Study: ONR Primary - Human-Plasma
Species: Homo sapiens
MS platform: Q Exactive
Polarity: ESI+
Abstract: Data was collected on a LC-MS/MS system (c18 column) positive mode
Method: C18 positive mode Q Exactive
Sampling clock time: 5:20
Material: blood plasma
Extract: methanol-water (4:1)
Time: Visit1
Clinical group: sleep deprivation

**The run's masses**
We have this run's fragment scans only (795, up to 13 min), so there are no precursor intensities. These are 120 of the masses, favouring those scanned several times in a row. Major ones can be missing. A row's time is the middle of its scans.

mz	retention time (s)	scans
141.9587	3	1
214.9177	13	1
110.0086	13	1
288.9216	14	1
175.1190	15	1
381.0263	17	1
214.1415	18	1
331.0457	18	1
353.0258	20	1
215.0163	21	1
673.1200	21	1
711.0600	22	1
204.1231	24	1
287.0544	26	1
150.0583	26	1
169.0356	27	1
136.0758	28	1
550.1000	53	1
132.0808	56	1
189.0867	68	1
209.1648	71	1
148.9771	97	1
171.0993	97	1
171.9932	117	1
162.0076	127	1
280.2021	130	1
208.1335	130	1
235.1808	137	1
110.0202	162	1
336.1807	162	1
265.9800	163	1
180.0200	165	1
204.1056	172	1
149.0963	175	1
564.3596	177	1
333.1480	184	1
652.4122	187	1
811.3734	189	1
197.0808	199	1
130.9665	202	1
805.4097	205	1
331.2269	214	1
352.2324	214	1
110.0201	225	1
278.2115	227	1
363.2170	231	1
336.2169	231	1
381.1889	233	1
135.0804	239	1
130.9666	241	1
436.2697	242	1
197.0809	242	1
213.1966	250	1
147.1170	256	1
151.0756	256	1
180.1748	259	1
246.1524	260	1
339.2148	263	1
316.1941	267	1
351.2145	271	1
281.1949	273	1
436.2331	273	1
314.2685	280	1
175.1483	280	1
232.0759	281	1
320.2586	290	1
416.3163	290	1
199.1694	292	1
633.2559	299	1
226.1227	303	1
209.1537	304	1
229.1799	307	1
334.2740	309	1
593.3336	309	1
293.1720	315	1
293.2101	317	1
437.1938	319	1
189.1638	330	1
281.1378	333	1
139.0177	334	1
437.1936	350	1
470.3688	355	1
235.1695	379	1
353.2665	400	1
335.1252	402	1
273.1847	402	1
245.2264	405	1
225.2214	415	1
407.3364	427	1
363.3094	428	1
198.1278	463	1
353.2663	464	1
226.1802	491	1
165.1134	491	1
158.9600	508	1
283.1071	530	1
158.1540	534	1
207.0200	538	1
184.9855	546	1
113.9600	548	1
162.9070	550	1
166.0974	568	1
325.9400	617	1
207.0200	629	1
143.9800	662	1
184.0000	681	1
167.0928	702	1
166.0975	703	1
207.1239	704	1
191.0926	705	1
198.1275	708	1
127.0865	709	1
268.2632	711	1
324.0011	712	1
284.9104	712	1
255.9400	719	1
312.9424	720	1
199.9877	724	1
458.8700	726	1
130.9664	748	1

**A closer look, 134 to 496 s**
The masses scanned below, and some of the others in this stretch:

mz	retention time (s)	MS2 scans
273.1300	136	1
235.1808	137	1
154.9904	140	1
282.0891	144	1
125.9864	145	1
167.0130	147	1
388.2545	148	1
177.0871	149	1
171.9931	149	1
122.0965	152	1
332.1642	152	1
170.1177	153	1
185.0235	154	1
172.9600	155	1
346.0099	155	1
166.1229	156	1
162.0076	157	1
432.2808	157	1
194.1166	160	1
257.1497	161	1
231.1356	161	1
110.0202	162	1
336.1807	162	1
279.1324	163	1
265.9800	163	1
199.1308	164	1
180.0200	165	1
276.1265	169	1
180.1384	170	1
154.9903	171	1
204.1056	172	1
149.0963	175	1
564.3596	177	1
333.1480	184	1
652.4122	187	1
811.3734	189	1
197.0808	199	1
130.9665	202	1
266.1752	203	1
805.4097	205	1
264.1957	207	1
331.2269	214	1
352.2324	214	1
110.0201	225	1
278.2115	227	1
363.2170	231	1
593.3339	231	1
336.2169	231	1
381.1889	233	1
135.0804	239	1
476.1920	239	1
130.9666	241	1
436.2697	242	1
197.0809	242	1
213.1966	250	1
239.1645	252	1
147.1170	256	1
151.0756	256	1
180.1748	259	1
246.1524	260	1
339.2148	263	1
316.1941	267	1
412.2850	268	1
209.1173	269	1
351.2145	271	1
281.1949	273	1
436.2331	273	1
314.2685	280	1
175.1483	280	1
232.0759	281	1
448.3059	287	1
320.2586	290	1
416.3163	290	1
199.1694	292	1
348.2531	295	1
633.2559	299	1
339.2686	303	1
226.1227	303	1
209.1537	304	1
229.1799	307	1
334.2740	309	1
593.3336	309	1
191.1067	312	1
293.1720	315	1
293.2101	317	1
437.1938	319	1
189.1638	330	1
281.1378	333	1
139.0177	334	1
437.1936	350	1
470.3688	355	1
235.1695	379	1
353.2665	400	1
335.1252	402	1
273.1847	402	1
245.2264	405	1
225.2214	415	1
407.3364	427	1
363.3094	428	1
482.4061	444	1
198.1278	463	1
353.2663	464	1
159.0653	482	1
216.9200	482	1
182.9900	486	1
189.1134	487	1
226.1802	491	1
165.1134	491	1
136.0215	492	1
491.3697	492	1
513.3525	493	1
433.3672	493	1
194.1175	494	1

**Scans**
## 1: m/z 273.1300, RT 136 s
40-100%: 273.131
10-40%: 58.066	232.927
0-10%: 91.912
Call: Likely inorganic or metal-containing ion. A better scan would help confirm this.

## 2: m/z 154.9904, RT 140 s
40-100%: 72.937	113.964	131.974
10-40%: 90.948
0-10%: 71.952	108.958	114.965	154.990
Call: Likely inorganic or metal-containing ion.

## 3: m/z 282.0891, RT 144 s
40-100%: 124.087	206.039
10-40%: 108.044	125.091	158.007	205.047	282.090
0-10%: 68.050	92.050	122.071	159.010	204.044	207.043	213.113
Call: Low-mass fragments fit 124.087 C6H10N3+, 108.044 C6H6NO+, 68.050 C4H6N+. No confident formula. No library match.

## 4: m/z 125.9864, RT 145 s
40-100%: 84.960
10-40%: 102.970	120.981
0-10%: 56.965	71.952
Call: Reads as calcium adduct ion (CaC3H4NO2+).

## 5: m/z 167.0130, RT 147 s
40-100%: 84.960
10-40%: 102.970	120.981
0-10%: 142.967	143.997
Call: Reads as calcium adduct ion (CaC5H7N2O2+).

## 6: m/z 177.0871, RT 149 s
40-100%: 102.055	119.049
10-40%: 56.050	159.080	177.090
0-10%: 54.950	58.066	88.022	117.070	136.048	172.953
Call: [M+H]+ of C6H12N2O4; best candidate, uncertain: Ethylenediaminediacetic acid, O=C(O)CNCCNCC(=O)O.
Ranked candidates for C6H12N2O4 [M+H]+:
  Ethylenediaminediacetic acid, O=C(O)CNCCNCC(=O)O, p=69%
  2-[2-aminoethyl(carboxymethyl)amino]acetic acid, NCCN(CC(=O)O)CC(=O)O, p=11%
  other, p=20%
Fragment ions:
  102.055 = C4H8NO2+
  58.066 = C3H8N+
  56.050 = C3H6N+

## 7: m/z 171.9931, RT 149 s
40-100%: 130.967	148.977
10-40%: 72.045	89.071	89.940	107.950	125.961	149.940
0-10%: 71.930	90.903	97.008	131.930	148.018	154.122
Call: Likely inorganic or metal-containing ion.

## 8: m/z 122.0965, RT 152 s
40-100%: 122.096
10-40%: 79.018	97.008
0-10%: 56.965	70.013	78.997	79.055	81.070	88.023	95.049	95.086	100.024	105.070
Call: Composition C8H12N+; not identified further. A better scan would help confirm this.

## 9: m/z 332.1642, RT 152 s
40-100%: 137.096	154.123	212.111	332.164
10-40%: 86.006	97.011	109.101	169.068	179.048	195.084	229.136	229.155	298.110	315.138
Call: Losses from the precursor: NH3 to 315.138. Formula candidates: C14H26N3O4S+, score 0.68. If right, neutral C14H25N3O4S, [M+H]+. Assuming C14H26N3O4S+: peaks explained: 315.138 C14H23N2O4S+, 229.155 C11H21N2O3+, 212.111 C11H18NOS+, 195.084 C11H15OS+, 169.068 C9H13OS+, 154.123 C9H16NO+, 137.096 C9H13O+, 109.101 C8H13+, 97.011 C5H5S+, 86.006 C3H4NS+. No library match.

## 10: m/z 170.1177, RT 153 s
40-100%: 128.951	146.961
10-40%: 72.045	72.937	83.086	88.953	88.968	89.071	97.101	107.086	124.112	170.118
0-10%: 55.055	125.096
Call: Composition C9H16NO2+; not identified further. Much of the strong signal is not assigned to this ion.

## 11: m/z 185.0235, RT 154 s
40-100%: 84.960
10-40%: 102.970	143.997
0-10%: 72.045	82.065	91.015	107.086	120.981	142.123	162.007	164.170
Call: Reads as calcium adduct ion (CaC5H9N2O3+).

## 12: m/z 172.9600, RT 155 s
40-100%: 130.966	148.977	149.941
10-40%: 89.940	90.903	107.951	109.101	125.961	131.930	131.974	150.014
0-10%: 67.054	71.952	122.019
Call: Likely inorganic or metal-containing ion.

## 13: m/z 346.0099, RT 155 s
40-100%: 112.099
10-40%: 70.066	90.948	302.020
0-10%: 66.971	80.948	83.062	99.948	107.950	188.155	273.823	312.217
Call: Losses from the precursor: CO2 to 302.020. Low-mass fragments fit 70.066 C4H8N+. No confident formula. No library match.

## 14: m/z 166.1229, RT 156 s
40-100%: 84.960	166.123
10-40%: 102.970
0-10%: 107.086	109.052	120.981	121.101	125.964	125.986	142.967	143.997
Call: Best ion formula, uncertain: C10H16NO+.

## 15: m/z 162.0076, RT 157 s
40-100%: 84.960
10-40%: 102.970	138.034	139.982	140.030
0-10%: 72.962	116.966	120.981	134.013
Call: Likely inorganic or metal-containing ion.

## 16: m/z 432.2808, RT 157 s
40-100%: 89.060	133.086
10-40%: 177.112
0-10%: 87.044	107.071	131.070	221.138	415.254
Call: Likely Nonaethylene glycol, OCCOCCOCCOCCOCCOCCOCCOCCOCCO (C18H38O10, [M+NH4]+). Likely class: Organooxygen compounds.
Ranked candidates for C18H38O10 [M+NH4]+:
  Nonaethylene glycol, OCCOCCOCCOCCOCCOCCOCCOCCOCCO, p=88%
  other, p=12%
Fragment ions:
  415.254 = C18H39O10+
  177.112 = C8H17O4+ from *CCOCCOCCOCCO
  133.086 = C6H13O3+ from *CCOCCOCCO
  89.060 = C4H9O2+ from *CCOCCO
  87.044 = C4H7O2+

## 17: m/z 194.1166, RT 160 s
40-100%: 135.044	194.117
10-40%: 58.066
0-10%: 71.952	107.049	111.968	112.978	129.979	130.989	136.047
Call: C11H16NO2+; most likely C11H16NO2 as [M]+. No structure assigned.
Ranked candidates for C11H16NO2 [M]+:
  (4-carboxyphenyl)methyl-trimethylazanium, C[N+](C)(C)Cc1ccc(C(=O)O)cc1, p=48%
  (3-carboxyphenyl)methyl-trimethylazanium, C[N+](C)(C)Cc1cccc(C(=O)O)c1, p=3%
  other, p=49%
Fragment ions:
  194.117 = C11H16NO2+ precursor
  135.044 = C8H7O2+
  107.049 = C7H7O+
  58.066 = C3H8N+

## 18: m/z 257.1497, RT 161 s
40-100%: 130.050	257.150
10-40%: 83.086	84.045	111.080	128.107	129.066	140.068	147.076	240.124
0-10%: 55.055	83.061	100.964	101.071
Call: C12H21N2O4+; most likely C12H20N2O4 as [M+H]+. No structure assigned. Likely class: Carboxylic acids and derivatives.
Ranked candidates for C12H20N2O4 [M+H]+:
  N(2)-[(2E)-3-methylhex-2-enoyl]-glutamine, CCCC(C)=CC(=O)NC(CCC(N)=O)C(=O)O, p=17%
  5-amino-2-(hept-2-enoylamino)-5-oxopentanoic acid, CCCCC=CC(=O)NC(CCC(N)=O)C(=O)O (in silico), p=6%
  other, p=77%
Fragment ions:
  257.150 = C12H21N2O4+ precursor
  240.124 = C12H18NO4+
  147.076 = C5H11N2O3+
  130.050 = C5H8NO3+
  129.066 = C5H9N2O2+
  128.107 = C7H14NO+
  111.080 = C7H11O+
  101.071 = C4H9N2O+
  84.045 = C4H6NO+
  83.086 = C6H11+
  83.061 = C4H7N2+
  55.055 = C4H7+

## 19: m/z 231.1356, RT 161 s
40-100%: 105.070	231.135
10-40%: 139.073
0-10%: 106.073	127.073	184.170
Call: [M+H]+ of C11H14N6; best candidate, uncertain: 2-N-[(2-methylphenyl)methyl]-1,3,5-triazine-2,4,6-triamine, Cc1ccccc1CNc1nc(N)nc(N)n1. Likely class: Benzene and substituted derivatives.
Ranked candidates for C11H14N6 [M+H]+:
  2-N-[(2-methylphenyl)methyl]-1,3,5-triazine-2,4,6-triamine, Cc1ccccc1CNc1nc(N)nc(N)n1, p=51%
  2-N-[(4-methylphenyl)methyl]-1,3,5-triazine-2,4,6-triamine, Cc1ccc(CNc2nc(N)nc(N)n2)cc1, p=4%
  other, p=45%

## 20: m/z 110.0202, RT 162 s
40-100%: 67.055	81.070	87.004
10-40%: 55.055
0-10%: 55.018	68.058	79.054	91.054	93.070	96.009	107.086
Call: Likely inorganic or metal-containing ion. A better scan would help confirm this.

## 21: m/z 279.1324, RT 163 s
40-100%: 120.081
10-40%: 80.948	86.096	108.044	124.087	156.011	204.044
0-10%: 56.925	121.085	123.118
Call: Appears at about the same time as scan 18, and the two masses fit one molecule, C12H20N2O4, as [M+H]+ there and [M+Na]+ here. Going by this scan only: Low-mass fragments fit 124.087 C6H10N3+, 120.081 C8H10N+, 108.044 C6H6NO+, 86.096 C5H12N+. Commonly read as 120.081 (phenylalanine immonium), 86.096 (leucine or isoleucine immonium), though other structures fit. No confident formula. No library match.

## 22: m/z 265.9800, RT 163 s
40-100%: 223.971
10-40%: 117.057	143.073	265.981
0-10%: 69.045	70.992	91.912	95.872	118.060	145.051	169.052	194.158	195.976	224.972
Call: C11H9BrNO2+; most likely C11H8BrNO2 as [M+H]+. No structure assigned.
Fragment ions:
  265.981 = C11H9BrNO2+ precursor
  223.971 = C9H7BrNO+
  143.073 = C10H9N+•
  117.057 = C8H7N+•

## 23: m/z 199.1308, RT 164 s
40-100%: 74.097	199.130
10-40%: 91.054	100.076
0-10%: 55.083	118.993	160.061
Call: Best ion formula, uncertain: C14H16N+. The selected precursor is its M+1 isotope peak.

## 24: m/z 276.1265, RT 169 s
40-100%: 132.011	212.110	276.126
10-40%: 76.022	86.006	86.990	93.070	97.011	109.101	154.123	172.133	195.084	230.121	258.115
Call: [M+H]+ of C12H21NO4S; best candidate, uncertain: 2-(7-carboxyheptyl)-1,3-thiazolidine-4-carboxylic acid, O=C(O)CCCCCCCC1NC(C(=O)O)CS1. Likely class: Carboxylic acids and derivatives.
Ranked candidates for C12H21NO4S [M+H]+:
  2-(7-carboxyheptyl)-1,3-thiazolidine-4-carboxylic acid, O=C(O)CCCCCCCC1NC(C(=O)O)CS1, p=68%
  other, p=32%
Fragment ions:
  276.126 = C12H22NO4S+ precursor
  258.115 = C12H20NO3S+
  230.121 = C11H20NO2S+
  212.110 = C11H18NOS+
  195.084 = C11H15OS+
  172.133 = C9H18NO2+
  154.123 = C9H16NO+
  132.011 = C4H6NO2S+
  109.101 = C8H13+
  97.011 = C5H5S+
  93.070 = C7H9+
  86.990 = C3H3OS+
  86.006 = C3H4NS+
  76.022 = C2H6NS+

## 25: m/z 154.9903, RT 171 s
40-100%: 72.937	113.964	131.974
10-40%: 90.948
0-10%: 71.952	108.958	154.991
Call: Likely inorganic or metal-containing ion.

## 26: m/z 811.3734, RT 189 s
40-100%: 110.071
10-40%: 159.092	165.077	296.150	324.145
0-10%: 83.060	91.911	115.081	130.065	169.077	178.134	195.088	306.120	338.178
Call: Composition C37H51N10O11+; not identified further.
Fragment ions:
  195.088 = C8H11N4O2+
  169.077 = C11H9N2+
  165.077 = C7H9N4O+
  159.092 = C10H11N2+
  130.065 = C9H8N+
  110.071 = C5H8N3+

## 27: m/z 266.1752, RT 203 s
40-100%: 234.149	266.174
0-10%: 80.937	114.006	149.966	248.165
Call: Composition C15H24NO3+; not identified further.
Fragment ions:
  266.174 = C15H24NO3+ precursor
  248.165 = C15H22NO2+
  234.149 = C14H20NO2+

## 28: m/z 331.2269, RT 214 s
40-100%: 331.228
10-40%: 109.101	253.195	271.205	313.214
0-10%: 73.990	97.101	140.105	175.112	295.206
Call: Composition C21H31O3+; not identified further.
Ranked candidates for C21H30O3 [M+H]+:
  16,17-Epoxypregnenolone, CC(=O)C12OC1CC1C3CC=C4CC(O)CCC4(C)C3CCC12C, p=16%
  hydroxyprogesterone, CC(=O)C1(O)CCC2C3CCC4=CC(=O)CCC4(C)C3CCC21C, p=5%
  CC(=O)C1CCC2C3C(O)CC4=CC(=O)CCC4(C)C3CCC12C, p=4%
  CC12CCC(=O)CC1=CCC1C2CCC2(C)C(CC(=O)O)CCC12, p=3%
  other, p=72%
Fragment ions:
  331.228 = C21H31O3+ precursor
  295.206 = C21H27O+
  271.205 = C19H27O+
  253.195 = C19H25+
  175.112 = C12H15O+
  109.101 = C8H13+
  97.101 = C7H13+

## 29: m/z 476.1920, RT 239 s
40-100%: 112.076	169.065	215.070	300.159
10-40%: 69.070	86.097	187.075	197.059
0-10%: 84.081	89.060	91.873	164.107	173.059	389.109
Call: Best ion formula, uncertain: C24H30NO9+.
Fragment ions:
  300.159 = C18H22NO3+
  215.070 = C13H11O3+
  197.059 = C13H9O2+
  187.075 = C12H11O2+
  173.059 = C11H9O2+
  169.065 = C12H9O+
  164.107 = C10H14NO+
  112.076 = C6H10NO+
  89.060 = C4H9O2+
  86.097 = C5H12N+
  84.081 = C5H10N+
  69.070 = C5H9+

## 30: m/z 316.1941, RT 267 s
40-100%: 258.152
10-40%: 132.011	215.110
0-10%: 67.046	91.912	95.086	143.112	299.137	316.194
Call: C16H30NO3S+; most likely C16H29NO3S as [M+H]+. No structure assigned. Likely class: Carboxylic acids and derivatives.
Fragment ions:
  316.194 = C16H30NO3S+ precursor
  258.152 = C13H24NO2S+
  215.110 = C11H19O2S+
  132.011 = C4H6NO2S+
  95.086 = C7H11+

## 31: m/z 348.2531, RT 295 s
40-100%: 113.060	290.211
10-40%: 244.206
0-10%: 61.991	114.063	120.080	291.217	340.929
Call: Composition C21H34NO3+; not identified further.
Fragment ions:
  290.211 = C18H28NO2+
  244.206 = C17H26N+
  120.080 = C8H10N+
  113.060 = C6H9O2+

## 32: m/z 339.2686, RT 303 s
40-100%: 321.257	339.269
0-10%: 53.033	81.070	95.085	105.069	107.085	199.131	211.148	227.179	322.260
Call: Best ion formula, uncertain: C24H35O+.
Fragment ions:
  339.269 = C24H35O+ precursor
  321.257 = C24H33+
  227.179 = C17H23+
  211.148 = C16H19+
  107.085 = C8H11+
  105.069 = C8H9+
  95.085 = C7H11+
  81.070 = C6H9+

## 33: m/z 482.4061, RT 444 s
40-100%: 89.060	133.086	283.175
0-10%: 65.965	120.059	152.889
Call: C25H56NO7+; most likely C25H52O7 as [M+NH4]+. No structure assigned. Likely class: Organooxygen compounds.
Ranked candidates for C25H52O7 [M+NH4]+:
  CCCCCCCCCCCCCOCCOCCOCCOCCOCCOCCO, p=28%
  CCCCCCCCCCCC(C)OCCOCCOCCOCCOCCOCCO (in silico), p=6%
  other, p=66%
Fragment ions:
  283.175 = C12H27O7+

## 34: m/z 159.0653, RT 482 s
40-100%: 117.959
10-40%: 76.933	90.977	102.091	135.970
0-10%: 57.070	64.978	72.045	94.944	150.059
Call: Likely inorganic or metal-containing ion.

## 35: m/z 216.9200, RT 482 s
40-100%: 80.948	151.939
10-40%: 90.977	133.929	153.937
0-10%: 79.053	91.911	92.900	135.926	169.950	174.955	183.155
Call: Likely inorganic or metal-containing ion.

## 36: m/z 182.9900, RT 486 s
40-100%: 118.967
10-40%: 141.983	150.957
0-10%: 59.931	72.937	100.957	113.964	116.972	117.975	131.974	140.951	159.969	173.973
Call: Likely inorganic or metal-containing ion.

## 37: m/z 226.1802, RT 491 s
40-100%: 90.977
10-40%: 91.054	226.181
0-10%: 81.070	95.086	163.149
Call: Best ion formula, uncertain: C13H24NO2+. A better scan would help confirm this. Much of the strong signal is not assigned to this ion.

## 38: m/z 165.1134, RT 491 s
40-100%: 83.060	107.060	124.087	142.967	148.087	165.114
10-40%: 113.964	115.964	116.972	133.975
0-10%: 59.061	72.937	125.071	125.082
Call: Best ion formula, uncertain: C8H13N4+.
Fragment ions:
  165.114 = C8H13N4+ precursor
  148.087 = C8H10N3+
  125.082 = C5H9N4+
  124.087 = C6H10N3+
  107.060 = C6H7N2+
  83.060 = C4H7N2+
  59.061 = C2H7N2+

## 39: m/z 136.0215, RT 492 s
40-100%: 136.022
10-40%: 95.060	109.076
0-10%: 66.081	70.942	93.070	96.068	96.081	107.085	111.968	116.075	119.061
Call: No confident formula. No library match.

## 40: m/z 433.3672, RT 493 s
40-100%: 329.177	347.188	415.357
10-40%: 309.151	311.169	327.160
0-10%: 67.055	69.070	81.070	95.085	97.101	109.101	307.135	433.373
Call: Best ion formula, uncertain: C28H49O3+. This ion alone may not settle the call. Much of the strong signal is not assigned to this ion.

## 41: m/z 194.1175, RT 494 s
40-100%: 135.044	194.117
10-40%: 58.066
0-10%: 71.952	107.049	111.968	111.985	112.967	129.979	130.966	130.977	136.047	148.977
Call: [M]+ of C11H16NO2; best candidate, uncertain: (4-carboxyphenyl)methyl-trimethylazanium, C[N+](C)(C)Cc1ccc(C(=O)O)cc1.
Ranked candidates for C11H16NO2 [M]+:
  (4-carboxyphenyl)methyl-trimethylazanium, C[N+](C)(C)Cc1ccc(C(=O)O)cc1, p=53%
  other, p=47%
Fragment ions:
  194.117 = C11H16NO2+ precursor
  135.044 = C8H7O2+
  107.049 = C7H7O+
  58.066 = C3H8N+

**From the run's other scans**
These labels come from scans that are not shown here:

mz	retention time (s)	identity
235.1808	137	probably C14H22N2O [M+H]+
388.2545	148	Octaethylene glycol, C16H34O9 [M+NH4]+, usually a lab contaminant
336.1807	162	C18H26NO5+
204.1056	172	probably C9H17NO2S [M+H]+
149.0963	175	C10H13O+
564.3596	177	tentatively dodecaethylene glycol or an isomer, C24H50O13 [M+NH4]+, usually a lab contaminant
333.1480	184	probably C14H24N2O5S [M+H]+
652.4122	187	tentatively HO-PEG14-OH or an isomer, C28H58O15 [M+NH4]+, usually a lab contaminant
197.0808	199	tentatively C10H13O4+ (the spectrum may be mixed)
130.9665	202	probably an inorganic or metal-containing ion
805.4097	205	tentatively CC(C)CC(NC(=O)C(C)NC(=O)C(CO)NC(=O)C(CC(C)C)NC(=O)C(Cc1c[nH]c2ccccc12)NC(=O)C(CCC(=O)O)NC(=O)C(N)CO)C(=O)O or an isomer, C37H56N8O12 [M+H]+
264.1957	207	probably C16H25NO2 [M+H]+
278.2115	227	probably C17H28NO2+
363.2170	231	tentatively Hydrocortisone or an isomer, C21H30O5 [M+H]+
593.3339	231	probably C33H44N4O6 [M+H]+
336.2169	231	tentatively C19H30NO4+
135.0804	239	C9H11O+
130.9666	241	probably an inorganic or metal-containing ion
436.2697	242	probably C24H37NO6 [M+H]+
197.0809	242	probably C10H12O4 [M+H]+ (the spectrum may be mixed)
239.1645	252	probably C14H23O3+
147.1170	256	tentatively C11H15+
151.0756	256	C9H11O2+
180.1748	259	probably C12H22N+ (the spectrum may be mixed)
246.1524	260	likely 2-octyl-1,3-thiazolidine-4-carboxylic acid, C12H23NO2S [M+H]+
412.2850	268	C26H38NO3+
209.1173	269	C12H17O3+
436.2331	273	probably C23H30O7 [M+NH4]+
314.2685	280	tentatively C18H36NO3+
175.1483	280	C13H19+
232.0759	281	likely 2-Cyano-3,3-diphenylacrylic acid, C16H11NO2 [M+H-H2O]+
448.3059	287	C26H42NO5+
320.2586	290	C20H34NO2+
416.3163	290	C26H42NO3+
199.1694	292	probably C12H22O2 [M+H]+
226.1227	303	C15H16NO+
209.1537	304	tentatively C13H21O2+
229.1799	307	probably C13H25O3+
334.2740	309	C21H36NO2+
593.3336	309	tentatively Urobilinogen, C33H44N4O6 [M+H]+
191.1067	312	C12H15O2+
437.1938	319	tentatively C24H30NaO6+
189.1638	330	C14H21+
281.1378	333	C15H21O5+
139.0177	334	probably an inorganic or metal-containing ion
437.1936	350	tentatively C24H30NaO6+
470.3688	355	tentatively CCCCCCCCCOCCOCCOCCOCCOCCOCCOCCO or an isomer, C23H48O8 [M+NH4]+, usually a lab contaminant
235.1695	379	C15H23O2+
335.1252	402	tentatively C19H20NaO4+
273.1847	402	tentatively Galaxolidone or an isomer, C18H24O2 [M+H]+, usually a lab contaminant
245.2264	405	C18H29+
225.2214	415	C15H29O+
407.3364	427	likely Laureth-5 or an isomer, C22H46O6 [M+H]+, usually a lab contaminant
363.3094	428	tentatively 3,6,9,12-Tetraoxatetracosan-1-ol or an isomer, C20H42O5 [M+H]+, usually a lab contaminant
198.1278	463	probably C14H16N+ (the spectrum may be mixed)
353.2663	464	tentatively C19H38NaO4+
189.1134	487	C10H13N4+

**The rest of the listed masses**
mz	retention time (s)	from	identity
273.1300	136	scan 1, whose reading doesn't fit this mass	no label
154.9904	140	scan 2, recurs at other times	probably an inorganic or metal-containing ion (perhaps background, or a peak's tail)
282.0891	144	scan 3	no label
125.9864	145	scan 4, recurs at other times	probably a calcium adduct ion (perhaps background, or a peak's tail)
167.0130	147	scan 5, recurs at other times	probably a calcium adduct ion (perhaps background, or a peak's tail)
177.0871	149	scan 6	tentatively Ethylenediaminediacetic acid, C6H12N2O4 [M+H]+
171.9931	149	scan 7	probably an inorganic or metal-containing ion
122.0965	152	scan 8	probably C8H12N+
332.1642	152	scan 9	no label
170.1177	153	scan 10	probably C9H16NO2+ (the spectrum may be mixed)
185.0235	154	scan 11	probably a calcium adduct ion
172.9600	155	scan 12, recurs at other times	probably an inorganic or metal-containing ion (perhaps background, or a peak's tail)
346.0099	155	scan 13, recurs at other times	no label (perhaps background, or a peak's tail)
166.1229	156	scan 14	tentatively C10H16NO+
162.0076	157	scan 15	probably an inorganic or metal-containing ion
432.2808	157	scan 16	likely Nonaethylene glycol, C18H38O10 [M+NH4]+, usually a lab contaminant
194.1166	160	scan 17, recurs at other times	probably C11H16NO2 [M]+ (perhaps background, or a peak's tail)
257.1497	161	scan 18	probably C12H20N2O4 [M+H]+
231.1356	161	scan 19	tentatively 2-N-[(2-methylphenyl)methyl]-1,3,5-triazine-2,4,6-triamine, C11H14N6 [M+H]+
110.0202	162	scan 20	probably an inorganic or metal-containing ion
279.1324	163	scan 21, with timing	probably [M+Na]+ of the molecule that gives 257.1497 (C12H20N2O4)
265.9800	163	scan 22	probably C11H8BrNO2 [M+H]+
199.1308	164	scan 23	perhaps an isotope peak of C14H16N+
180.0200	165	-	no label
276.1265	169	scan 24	tentatively 2-(7-carboxyheptyl)-1,3-thiazolidine-4-carboxylic acid, C12H21NO4S [M+H]+
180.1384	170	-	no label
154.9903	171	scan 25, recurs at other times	probably an inorganic or metal-containing ion (perhaps background, or a peak's tail)
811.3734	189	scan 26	C37H51N10O11+
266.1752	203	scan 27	C15H24NO3+
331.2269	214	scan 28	C21H31O3+
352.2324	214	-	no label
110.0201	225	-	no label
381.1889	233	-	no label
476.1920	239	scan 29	tentatively C24H30NO9+
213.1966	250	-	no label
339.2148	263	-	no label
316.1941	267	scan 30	probably C16H29NO3S [M+H]+
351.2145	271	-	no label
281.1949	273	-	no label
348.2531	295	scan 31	C21H34NO3+
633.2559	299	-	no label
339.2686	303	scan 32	tentatively C24H35O+
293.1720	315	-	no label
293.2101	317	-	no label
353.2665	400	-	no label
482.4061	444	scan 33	probably C25H52O7 [M+NH4]+
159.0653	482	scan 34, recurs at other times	probably an inorganic or metal-containing ion (perhaps background, or a peak's tail)
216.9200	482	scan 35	probably an inorganic or metal-containing ion
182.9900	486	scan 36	probably an inorganic or metal-containing ion
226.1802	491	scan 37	tentatively C13H24NO2+ (the spectrum may be mixed)
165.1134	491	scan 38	tentatively C8H13N4+
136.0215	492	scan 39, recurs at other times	no label (perhaps background, or a peak's tail)
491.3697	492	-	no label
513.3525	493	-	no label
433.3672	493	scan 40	tentatively C28H49O3+ (the spectrum may be mixed)
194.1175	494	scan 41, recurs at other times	tentatively (4-carboxyphenyl)methyl-trimethylazanium, C11H16NO2 [M]+, usually a lab contaminant (perhaps background, or a peak's tail)

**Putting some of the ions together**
- At 161 s, 2 masses probably come from one molecule, C12H20N2O4: 257.1497 [M+H]+ and 279.1324 [M+Na]+.